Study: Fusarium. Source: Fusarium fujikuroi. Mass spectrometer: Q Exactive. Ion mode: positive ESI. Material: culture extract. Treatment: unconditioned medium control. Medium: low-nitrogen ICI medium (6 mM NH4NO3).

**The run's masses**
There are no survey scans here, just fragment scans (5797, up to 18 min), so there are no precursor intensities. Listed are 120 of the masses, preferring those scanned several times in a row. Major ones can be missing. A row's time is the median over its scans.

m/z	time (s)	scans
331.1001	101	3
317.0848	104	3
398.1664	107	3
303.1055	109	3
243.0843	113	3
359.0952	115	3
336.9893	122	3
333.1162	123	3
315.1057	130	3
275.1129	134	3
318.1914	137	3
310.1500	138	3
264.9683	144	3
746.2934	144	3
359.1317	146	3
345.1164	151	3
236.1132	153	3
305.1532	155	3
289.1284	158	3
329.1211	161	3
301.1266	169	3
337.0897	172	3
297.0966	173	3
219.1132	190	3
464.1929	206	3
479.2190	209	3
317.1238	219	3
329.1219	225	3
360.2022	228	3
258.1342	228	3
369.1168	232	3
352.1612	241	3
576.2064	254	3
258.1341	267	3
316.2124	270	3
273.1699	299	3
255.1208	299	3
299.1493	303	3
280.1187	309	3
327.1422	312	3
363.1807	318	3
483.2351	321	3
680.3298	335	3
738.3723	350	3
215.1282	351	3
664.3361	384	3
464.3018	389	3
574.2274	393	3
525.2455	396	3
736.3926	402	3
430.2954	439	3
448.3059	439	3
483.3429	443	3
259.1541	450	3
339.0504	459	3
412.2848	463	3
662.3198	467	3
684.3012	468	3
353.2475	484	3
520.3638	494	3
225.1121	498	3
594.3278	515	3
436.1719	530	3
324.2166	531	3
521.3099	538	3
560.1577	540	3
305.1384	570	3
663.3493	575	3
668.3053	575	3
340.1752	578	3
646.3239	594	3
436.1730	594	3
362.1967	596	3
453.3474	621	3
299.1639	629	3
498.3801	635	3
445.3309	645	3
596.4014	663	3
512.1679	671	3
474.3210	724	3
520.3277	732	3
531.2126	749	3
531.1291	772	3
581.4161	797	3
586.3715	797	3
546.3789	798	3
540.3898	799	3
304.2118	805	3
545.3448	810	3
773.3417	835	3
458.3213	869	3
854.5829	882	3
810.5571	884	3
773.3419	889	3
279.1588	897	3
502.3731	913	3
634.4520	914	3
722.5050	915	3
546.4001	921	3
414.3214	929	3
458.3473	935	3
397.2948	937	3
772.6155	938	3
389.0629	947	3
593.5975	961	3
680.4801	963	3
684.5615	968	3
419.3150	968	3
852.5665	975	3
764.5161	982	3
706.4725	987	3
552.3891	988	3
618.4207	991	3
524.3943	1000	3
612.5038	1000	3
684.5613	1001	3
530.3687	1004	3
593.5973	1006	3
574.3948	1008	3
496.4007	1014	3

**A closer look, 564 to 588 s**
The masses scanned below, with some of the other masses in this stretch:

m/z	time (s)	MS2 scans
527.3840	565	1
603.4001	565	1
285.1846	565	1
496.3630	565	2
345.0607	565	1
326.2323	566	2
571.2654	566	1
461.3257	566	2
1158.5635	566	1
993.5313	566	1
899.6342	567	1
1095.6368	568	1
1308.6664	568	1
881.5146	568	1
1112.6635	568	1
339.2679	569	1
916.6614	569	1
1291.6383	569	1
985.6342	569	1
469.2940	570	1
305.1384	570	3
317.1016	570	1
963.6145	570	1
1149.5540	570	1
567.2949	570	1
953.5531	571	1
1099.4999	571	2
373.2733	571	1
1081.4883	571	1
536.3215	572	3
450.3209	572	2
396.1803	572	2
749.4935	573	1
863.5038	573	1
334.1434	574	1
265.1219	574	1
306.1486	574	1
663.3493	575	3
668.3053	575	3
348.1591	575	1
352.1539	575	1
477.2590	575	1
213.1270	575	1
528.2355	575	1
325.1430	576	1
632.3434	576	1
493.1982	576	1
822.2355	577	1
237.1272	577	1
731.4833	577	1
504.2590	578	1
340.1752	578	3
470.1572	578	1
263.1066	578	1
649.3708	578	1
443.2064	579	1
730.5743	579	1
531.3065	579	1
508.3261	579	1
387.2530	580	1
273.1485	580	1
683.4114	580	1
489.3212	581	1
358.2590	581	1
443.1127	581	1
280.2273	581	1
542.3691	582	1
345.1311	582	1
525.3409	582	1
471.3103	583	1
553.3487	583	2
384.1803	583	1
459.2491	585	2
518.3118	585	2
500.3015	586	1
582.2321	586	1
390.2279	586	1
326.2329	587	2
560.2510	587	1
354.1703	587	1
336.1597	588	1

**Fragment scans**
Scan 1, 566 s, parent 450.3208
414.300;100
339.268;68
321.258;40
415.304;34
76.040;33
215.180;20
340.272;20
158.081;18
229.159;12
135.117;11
[M+H]+ of C26H43NO5, probably Glycoursodeoxycholic acid, CC(CCC(=O)NCC(=O)O)C1CCC2C3C(O)CC4CC(O)CCC4(C)C3CCC12C. (p = 0.81).
Chance of each structure for C26H43NO5 [M+H]+: Glycoursodeoxycholic acid, CC(CCC(=O)NCC(=O)O)C1CCC2C3C(O)CC4CC(O)CCC4(C)C3CCC12C (0.81) | glycodeoxycholic acid, CC(CCC(=O)NCC(=O)O)C1CCC2C3CCC4CC(O)CCC4(C)C3CC(O)C12C (0.03) | none of these (0.16)
Peak assignments: 76.040 C2H6NO2+ | 135.117 C10H15+ | 158.081 C7H12NO3+ from *C(C)CCC(=O)NCC(=O)O | 215.180 C16H23+ | 229.159 C16H21O+ | 321.258 C24H33+ | 339.268 C24H35O+ | 414.300 C26H40NO3+ (2 H2O lost)

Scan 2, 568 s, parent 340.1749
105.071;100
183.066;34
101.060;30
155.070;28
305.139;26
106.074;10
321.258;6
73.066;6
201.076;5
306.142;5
C17H26NO6+; most likely C17H22O6 as [M+NH4]+. No structure assigned. (p = 0.97).
Peak assignments: 73.066 C4H9O+ | 101.060 C5H9O2+ | 105.071 C8H9+ | 155.070 C8H11O3+ | 183.066 C9H11O4+ | 201.076 C9H13O5+ | 305.139 C17H21O5+ (H2O + NH3 lost)

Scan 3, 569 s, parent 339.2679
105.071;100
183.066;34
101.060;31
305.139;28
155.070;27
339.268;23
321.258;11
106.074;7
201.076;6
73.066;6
Best ion formula, uncertain: C24H35O+. May be an in-source fragment.

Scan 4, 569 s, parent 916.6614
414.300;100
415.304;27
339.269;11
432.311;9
Appears at about the same time as scan 1, and together they fit one molecule, C26H43NO5, as [M+H]+ there and [2M+NH4]+ here. The ion is then C52H90N3O10+.
Peak assignments: 339.269 C24H35O+ | 414.300 C26H40NO3+

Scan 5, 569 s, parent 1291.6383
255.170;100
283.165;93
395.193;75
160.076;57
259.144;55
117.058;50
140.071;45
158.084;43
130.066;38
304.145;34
C70H87N10O14+; most likely C35H43N5O7 as [2M+H]+. No structure assigned. This ion alone may not settle the call. (p = 0.72).
Peak assignments: 117.058 C8H7N+• | 130.066 C9H8N+ | 140.071 C7H10NO2+ | 158.084 C10H10N2+• | 160.076 C10H10NO+ | 255.170 C13H23N2O3+ | 259.144 C15H19N2O2+ | 283.165 C14H23N2O4+ | 304.145 C19H18N3O+

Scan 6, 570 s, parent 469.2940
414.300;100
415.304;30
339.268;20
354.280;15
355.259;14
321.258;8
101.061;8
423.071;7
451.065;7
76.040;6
Low-mass fragments fit 101.061 C5H9O2+, 76.040 C2H6NO2+.

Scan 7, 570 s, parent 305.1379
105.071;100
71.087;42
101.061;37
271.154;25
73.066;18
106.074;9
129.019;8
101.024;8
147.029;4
The ion is C17H21O5+. (p = 0.98).
Peak assignments: 71.087 C5H11+ | 73.066 C4H9O+ | 101.024 C4H5O3+ | 101.061 C5H9O2+ | 105.071 C8H9+ | 129.019 C5H5O4+ | 147.029 C5H7O5+

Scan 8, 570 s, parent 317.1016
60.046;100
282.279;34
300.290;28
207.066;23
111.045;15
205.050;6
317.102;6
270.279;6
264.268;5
C17H17O6+; most likely C17H16O6 as [M+H]+. No structure assigned. Some main peaks are unassigned, so the spectrum may be mixed.

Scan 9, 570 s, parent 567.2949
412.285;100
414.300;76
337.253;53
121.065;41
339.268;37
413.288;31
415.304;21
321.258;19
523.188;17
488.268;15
Unknown.

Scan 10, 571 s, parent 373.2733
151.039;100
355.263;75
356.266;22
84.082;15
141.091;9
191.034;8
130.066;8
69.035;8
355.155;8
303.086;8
Precursor ion composition C24H37O3+; no structure assigned.
Peak assignments: 69.035 C4H5O+ | 141.091 C8H13O2+ | 151.039 C8H7O3+ | 355.263 C24H35O2+ (H2O lost)

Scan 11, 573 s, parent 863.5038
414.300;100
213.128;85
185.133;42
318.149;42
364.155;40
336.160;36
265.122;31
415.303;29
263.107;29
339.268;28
Not annotated.

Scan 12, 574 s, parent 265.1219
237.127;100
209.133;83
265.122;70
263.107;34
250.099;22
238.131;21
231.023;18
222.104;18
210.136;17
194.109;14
C18H17O2+; most likely C18H16O2 as [M+H]+. No structure assigned. (p = 0.85).
Peak assignments: 194.109 C15H14+• | 209.133 C16H17+ (C2O2 lost) | 222.104 C16H14O+• | 237.127 C17H17O+ (CO lost) | 250.099 C17H14O2+• | 265.122 C18H17O2+ (precursor)

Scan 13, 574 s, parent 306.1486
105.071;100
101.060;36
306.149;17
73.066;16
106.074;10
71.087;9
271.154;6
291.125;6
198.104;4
Best ion formula, uncertain: C20H20NO2+. (p = 0.51).
Peak assignments: 71.087 C5H11+ | 73.066 C4H9O+ | 101.060 C5H9O2+ | 105.071 C8H9+ | 306.149 C20H20NO2+ (precursor)

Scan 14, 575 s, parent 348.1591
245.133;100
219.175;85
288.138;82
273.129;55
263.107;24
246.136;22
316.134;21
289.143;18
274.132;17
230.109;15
Precursor loses CH4O to 316.134, C2H4O2 to 288.138, C2H5NO2 to 273.129.

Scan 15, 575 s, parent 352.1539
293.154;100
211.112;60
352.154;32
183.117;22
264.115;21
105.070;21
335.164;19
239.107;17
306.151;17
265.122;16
The ion is C21H22NO4+. (p = 0.99).
Peak assignments: 105.070 C8H9+ | 183.117 C14H15+ | 211.112 C15H15O+ | 239.107 C16H15O2+ | 264.115 C18H16O2+• | 265.122 C18H17O2+ (C3H5NO2 lost) | 293.154 C20H21O2+ (CHNO2 lost) | 306.151 C20H20NO2+ (CH2O2 lost) | 352.154 C21H22NO4+ (precursor)

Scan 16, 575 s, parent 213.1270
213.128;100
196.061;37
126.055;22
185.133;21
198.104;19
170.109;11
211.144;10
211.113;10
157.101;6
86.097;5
Precursor loses CO to 185.133. Low-mass fragments fit 157.101 C12H13+.

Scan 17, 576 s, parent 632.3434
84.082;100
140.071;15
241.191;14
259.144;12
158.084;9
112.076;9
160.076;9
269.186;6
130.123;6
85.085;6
C35H46N5O6+; most likely C35H45N5O6 as [M+H]+. No structure assigned. (p = 0.96).
Chance of each structure for C35H45N5O6 [M+H]+: COn1cc(CC2NC(=O)C(CCCCCCO)NC(=O)C3CCCCN3C(=O)C(Cc3ccccc3)NC2=O)c2ccccc21 (0.26) | none of these (0.74)
Peak assignments: 84.082 C5H10N+ | 112.076 C6H10NO+ | 130.123 C7H16NO+ | 140.071 C7H10NO2+ | 160.076 C10H10NO+ | 241.191 C13H25N2O2+ | 259.144 C15H19N2O2+ | 269.186 C14H25N2O3+

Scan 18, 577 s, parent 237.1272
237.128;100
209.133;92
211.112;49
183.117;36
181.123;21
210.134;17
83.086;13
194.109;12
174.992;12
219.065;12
Best ion formula, uncertain: C17H17O+. (p = 0.80).
Peak assignments: 83.086 C6H11+ | 183.117 C14H15+ (C3H2O lost) | 194.109 C15H14+• | 209.133 C16H17+ (CO lost) | 211.112 C15H15O+ (C2H2 lost) | 237.128 C17H17O+ (precursor)

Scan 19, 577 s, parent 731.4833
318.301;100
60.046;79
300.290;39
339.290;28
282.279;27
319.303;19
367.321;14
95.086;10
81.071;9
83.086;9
Low-mass fragments fit 95.086 C7H11+, 83.086 C6H11+, 81.071 C6H9+, 60.046 C2H6NO+.

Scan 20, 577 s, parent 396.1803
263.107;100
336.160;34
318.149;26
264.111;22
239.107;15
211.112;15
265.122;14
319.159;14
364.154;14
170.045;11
C23H26NO5+; most likely C23H25NO5 as [M+H]+. No structure assigned. (p = 0.80).
Peak assignments: 170.045 C7H8NO4+ | 211.112 C15H15O+ | 239.107 C16H15O2+ | 263.107 C18H15O2+ | 265.122 C18H17O2+ | 318.149 C21H20NO2+ (C2H6O3 lost) | 319.159 C21H21NO2+• | 336.160 C21H22NO3+ (C2H4O2 lost) | 364.154 C22H22NO4+ (CH4O lost)

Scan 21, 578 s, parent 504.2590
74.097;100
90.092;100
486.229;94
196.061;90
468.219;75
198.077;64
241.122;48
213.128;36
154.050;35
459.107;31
C27H38NO8+; most likely C27H37NO8 as [M+H]+. No structure assigned. A better scan would help confirm this. (p = 0.70).
Peak assignments: 74.097 C4H12N+ | 90.092 C4H12NO+ | 154.050 C7H8NO3+ | 196.061 C9H10NO4+ | 198.077 C9H12NO4+ | 213.128 C15H17O+ | 241.122 C16H17O2+ | 486.229 C27H34O8+•

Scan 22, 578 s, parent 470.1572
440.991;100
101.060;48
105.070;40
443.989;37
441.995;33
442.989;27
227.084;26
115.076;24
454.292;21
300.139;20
Low-mass fragments fit 105.070 C8H9+, 101.060 C5H9O2+.

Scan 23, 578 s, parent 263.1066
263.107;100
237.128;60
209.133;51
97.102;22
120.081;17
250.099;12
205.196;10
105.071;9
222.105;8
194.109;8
Low-mass fragments fit 120.081 C8H10N+, 105.071 C8H9+, 97.102 C7H13+.

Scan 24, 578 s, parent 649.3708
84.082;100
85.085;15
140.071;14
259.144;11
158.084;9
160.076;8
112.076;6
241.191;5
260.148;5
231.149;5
Elutes with scan 17, and together they fit one molecule, C35H45N5O6, as [M+H]+ there and [M+NH4]+ here. The ion is then C35H49N6O6+.
Peak assignments: 84.082 C5H10N+ | 112.076 C6H10NO+ | 140.071 C7H10NO2+ | 160.076 C10H10NO+ | 231.149 C14H19N2O+ | 241.191 C13H25N2O2+ | 259.144 C15H19N2O2+

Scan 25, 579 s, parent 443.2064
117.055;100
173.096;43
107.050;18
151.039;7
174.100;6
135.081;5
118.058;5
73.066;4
Best ion formula, uncertain: C25H31O7+. (p = 0.61).
Chance of each structure: CC(=O)OCC(COc1ccc(C(C)(C)c2ccc(OCC3CO3)cc2)cc1)OC(C)=O as [M+H]+ (0.20) | CC(=O)OCC(O)COc1ccc(C(C)(C)c2ccc(OCC(O)COC(C)=O)cc2)cc1 as [M+H-H2O]+ (0.11) | CC(=O)OCC(O)COc1ccc(C(C)(C)c2ccc(OCC(CO)OC(C)=O)cc2)cc1 as [M+H-H2O]+ (0.08) | none of these (0.61)
Peak assignments: 73.066 C4H9O+ | 107.050 C7H7O+ | 117.055 C5H9O3+ | 135.081 C9H11O+ | 151.039 C8H7O3+ | 173.096 C12H13O+

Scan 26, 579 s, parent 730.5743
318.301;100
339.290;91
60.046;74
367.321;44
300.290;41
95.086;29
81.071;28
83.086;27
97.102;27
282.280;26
The ion is C41H81NO7P+. (p = 0.98). Likely class: Glycerophospholipids.
Peak assignments: 60.046 C2H6NO+ | 81.071 C6H9+ | 83.086 C6H11+ | 95.086 C7H11+ | 97.102 C7H13+ | 282.280 C18H36NO+ | 300.290 C18H38NO2+ | 318.301 C18H40NO3+ | 339.290 C21H39O3+ | 367.321 C23H43O3+

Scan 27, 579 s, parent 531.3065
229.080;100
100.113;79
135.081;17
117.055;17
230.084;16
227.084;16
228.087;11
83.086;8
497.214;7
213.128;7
Low-mass fragments fit 117.055 C5H9O3+, 100.113 C6H14N+, 83.086 C6H11+.

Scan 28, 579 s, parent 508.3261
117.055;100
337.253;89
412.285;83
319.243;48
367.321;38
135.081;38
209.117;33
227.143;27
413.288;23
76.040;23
Best ion formula, uncertain: C28H46NO7+. (p = 0.60).
Peak assignments: 76.040 C2H6NO2+ | 117.055 C5H9O3+ | 135.081 C9H11O+ | 209.117 C12H17O3+ | 227.143 C16H19O+ | 367.321 C23H43O3+ | 412.285 C26H38NO3+

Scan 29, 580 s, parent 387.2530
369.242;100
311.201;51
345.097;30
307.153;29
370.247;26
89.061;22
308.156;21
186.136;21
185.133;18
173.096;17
C24H35O4+; most likely C24H34O4 as [M+H]+. No structure assigned. (p = 0.78).
Chance of each structure for C24H34O4 [M+H]+: 12alpha-hydroxy-3-oxochola-4,6-dien-24-oate, CC(CCC(=O)O)C1CCC2C3C=CC4=CC(=O)CCC4(C)C3CC(O)C12C (0.20) | 1,7-Dioxo-5beta-chol-2-en-24-oic acid, CC(CCC(=O)O)C1CCC2C3C(=O)CC4CC=CC(=O)C4(C)C3CCC12C (0.04) | 3,12-Dioxo-5beta-chol-14-en-24-oic Acid, CC(CCC(=O)O)C1CC=C2C3CCC4CC(=O)CCC4(C)C3CC(=O)C21C (0.04) | none of these (0.72)
Peak assignments: 173.096 C12H13O+ | 185.133 C14H17+ | 311.201 C21H27O2+ (C3H8O2 lost) | 369.242 C24H33O3+ (H2O lost)

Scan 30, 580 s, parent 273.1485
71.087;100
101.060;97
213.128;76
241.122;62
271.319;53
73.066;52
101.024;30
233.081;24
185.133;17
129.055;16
The ion is C17H21O3+. (p = 0.99).
Peak assignments: 71.087 C5H11+ | 73.066 C4H9O+ | 101.024 C4H5O3+ | 101.060 C5H9O2+ | 129.055 C6H9O3+ | 185.133 C14H17+ (C3H4O3 lost) | 213.128 C15H17O+ (C2H4O2 lost) | 241.122 C16H17O2+ (CH4O lost)

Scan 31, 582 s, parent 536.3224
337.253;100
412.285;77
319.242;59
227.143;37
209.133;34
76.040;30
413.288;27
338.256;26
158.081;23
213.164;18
Low-mass fragments fit 76.040 C2H6NO2+.

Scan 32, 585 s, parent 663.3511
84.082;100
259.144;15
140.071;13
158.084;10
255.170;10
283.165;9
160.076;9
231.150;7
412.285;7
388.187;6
Best ion formula, uncertain: C35H47N6O7+. (p = 0.79).
Peak assignments: 84.082 C5H10N+ | 140.071 C7H10NO2+ | 158.084 C10H10N2+• | 160.076 C10H10NO+ | 231.150 C14H19N2O+ | 255.170 C13H23N2O3+ | 259.144 C15H19N2O2+ | 283.165 C14H23N2O4+ | 388.187 C20H26N3O5+ | 412.285 C26H38NO3+

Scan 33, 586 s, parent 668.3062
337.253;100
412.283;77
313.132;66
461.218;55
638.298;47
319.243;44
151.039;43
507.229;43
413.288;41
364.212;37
Best ion formula, uncertain: C35H43N5NaO7+. This ion alone may not settle the call. (p = 0.77).
Peak assignments: 151.039 C8H7O3+ | 319.243 C24H31+ | 638.298 C34H41N5NaO6+ (CH2O lost)

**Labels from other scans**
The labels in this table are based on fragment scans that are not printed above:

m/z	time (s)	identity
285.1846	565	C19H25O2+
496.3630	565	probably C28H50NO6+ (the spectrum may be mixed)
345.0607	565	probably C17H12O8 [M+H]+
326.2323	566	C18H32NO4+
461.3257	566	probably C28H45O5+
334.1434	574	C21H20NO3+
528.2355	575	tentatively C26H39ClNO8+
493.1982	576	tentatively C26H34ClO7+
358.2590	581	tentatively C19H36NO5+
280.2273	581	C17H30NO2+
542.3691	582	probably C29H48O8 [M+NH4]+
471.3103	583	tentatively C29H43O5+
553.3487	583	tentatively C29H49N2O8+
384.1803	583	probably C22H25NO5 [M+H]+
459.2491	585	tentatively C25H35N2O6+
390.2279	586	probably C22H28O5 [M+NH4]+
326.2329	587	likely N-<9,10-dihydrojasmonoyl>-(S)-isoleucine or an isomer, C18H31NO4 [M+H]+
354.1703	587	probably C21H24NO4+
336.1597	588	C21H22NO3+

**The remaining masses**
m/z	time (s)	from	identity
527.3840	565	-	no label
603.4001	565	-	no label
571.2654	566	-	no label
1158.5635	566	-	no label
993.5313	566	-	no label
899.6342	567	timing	probably [2M+H]+ of the molecule that gives 450.3209 (likely Glycoursodeoxycholic acid)
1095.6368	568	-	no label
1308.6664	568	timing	probably [2M+NH4]+ of the molecule that gives 1291.6383 (C35H43N5O7)
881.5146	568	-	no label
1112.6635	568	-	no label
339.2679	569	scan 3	tentatively C24H35O+
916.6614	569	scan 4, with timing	probably [2M+NH4]+ of the molecule that gives 450.3209 (likely Glycoursodeoxycholic acid)
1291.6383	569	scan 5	probably C35H43N5O7 [2M+H]+
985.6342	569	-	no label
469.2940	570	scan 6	no label
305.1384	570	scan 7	C17H21O5+
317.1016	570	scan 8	probably C17H16O6 [M+H]+ (the spectrum may be mixed)
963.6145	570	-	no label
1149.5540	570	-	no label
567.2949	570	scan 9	no label
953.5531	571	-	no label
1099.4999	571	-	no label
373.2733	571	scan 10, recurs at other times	C24H37O3+ (perhaps background, or a peak's tail)
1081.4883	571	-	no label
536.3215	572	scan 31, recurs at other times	no label (perhaps background, or a peak's tail)
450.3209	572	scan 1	likely Glycoursodeoxycholic acid, C26H43NO5 [M+H]+
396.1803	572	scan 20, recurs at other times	probably C23H25NO5 [M+H]+ (perhaps background, or a peak's tail)
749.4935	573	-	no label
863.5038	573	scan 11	no label
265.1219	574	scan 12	probably C18H16O2 [M+H]+
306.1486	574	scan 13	tentatively C20H20NO2+
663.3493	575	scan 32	tentatively C35H47N6O7+
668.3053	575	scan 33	tentatively C35H43N5NaO7+
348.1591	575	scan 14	no label
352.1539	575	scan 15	C21H22NO4+
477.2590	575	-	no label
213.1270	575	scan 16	no label
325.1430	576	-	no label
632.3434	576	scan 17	probably C35H45N5O6 [M+H]+
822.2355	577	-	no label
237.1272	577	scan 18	tentatively C17H17O+
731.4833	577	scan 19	no label
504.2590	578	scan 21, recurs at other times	probably C27H37NO8 [M+H]+ (perhaps background, or a peak's tail)
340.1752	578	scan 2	probably C17H22O6 [M+NH4]+
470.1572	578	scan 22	no label
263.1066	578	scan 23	no label
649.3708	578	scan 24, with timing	probably [M+NH4]+ of the molecule that gives 632.3434 (C35H45N5O6)
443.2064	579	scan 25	tentatively C25H31O7+
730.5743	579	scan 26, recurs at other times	C41H81NO7P+ (perhaps background, or a peak's tail)
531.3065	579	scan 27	no label
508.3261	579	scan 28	tentatively C28H46NO7+
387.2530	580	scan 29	probably C24H34O4 [M+H]+
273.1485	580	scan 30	C17H21O3+
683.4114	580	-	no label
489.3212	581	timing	probably [M+H-2H2O]+ of the molecule that gives 542.3691 (C29H48O8)
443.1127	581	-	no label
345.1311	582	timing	probably [M+Na]+ of the molecule that gives 340.1752 (C17H22O6)
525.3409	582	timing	probably [M+H]+ of the molecule that gives 542.3691 (C29H48O8)
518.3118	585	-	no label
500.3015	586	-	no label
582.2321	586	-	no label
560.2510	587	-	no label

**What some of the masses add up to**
- At 569 s, 2 masses probably come from one molecule, C35H43N5O7: 1291.6383 [2M+H]+ and 1308.6664 [2M+NH4]+.
- At 572 s, 3 masses probably come from one molecule, likely Glycoursodeoxycholic acid (C26H43NO5): 450.3209 [M+H]+, 899.6342 [2M+H]+ and 916.6614 [2M+NH4]+.
- At 576 s, 2 masses probably come from one molecule, C35H45N5O6: 632.3434 [M+H]+ and 649.3708 [M+NH4]+.
- At 578 s, 2 masses probably come from one molecule, C17H22O6: 340.1752 [M+NH4]+ and 345.1311 [M+Na]+.
- At 582 s, 3 masses probably come from one molecule, C29H48O8: 542.3691 [M+NH4]+, 525.3409 [M+H]+ and 489.3212 [M+H-2H2O]+.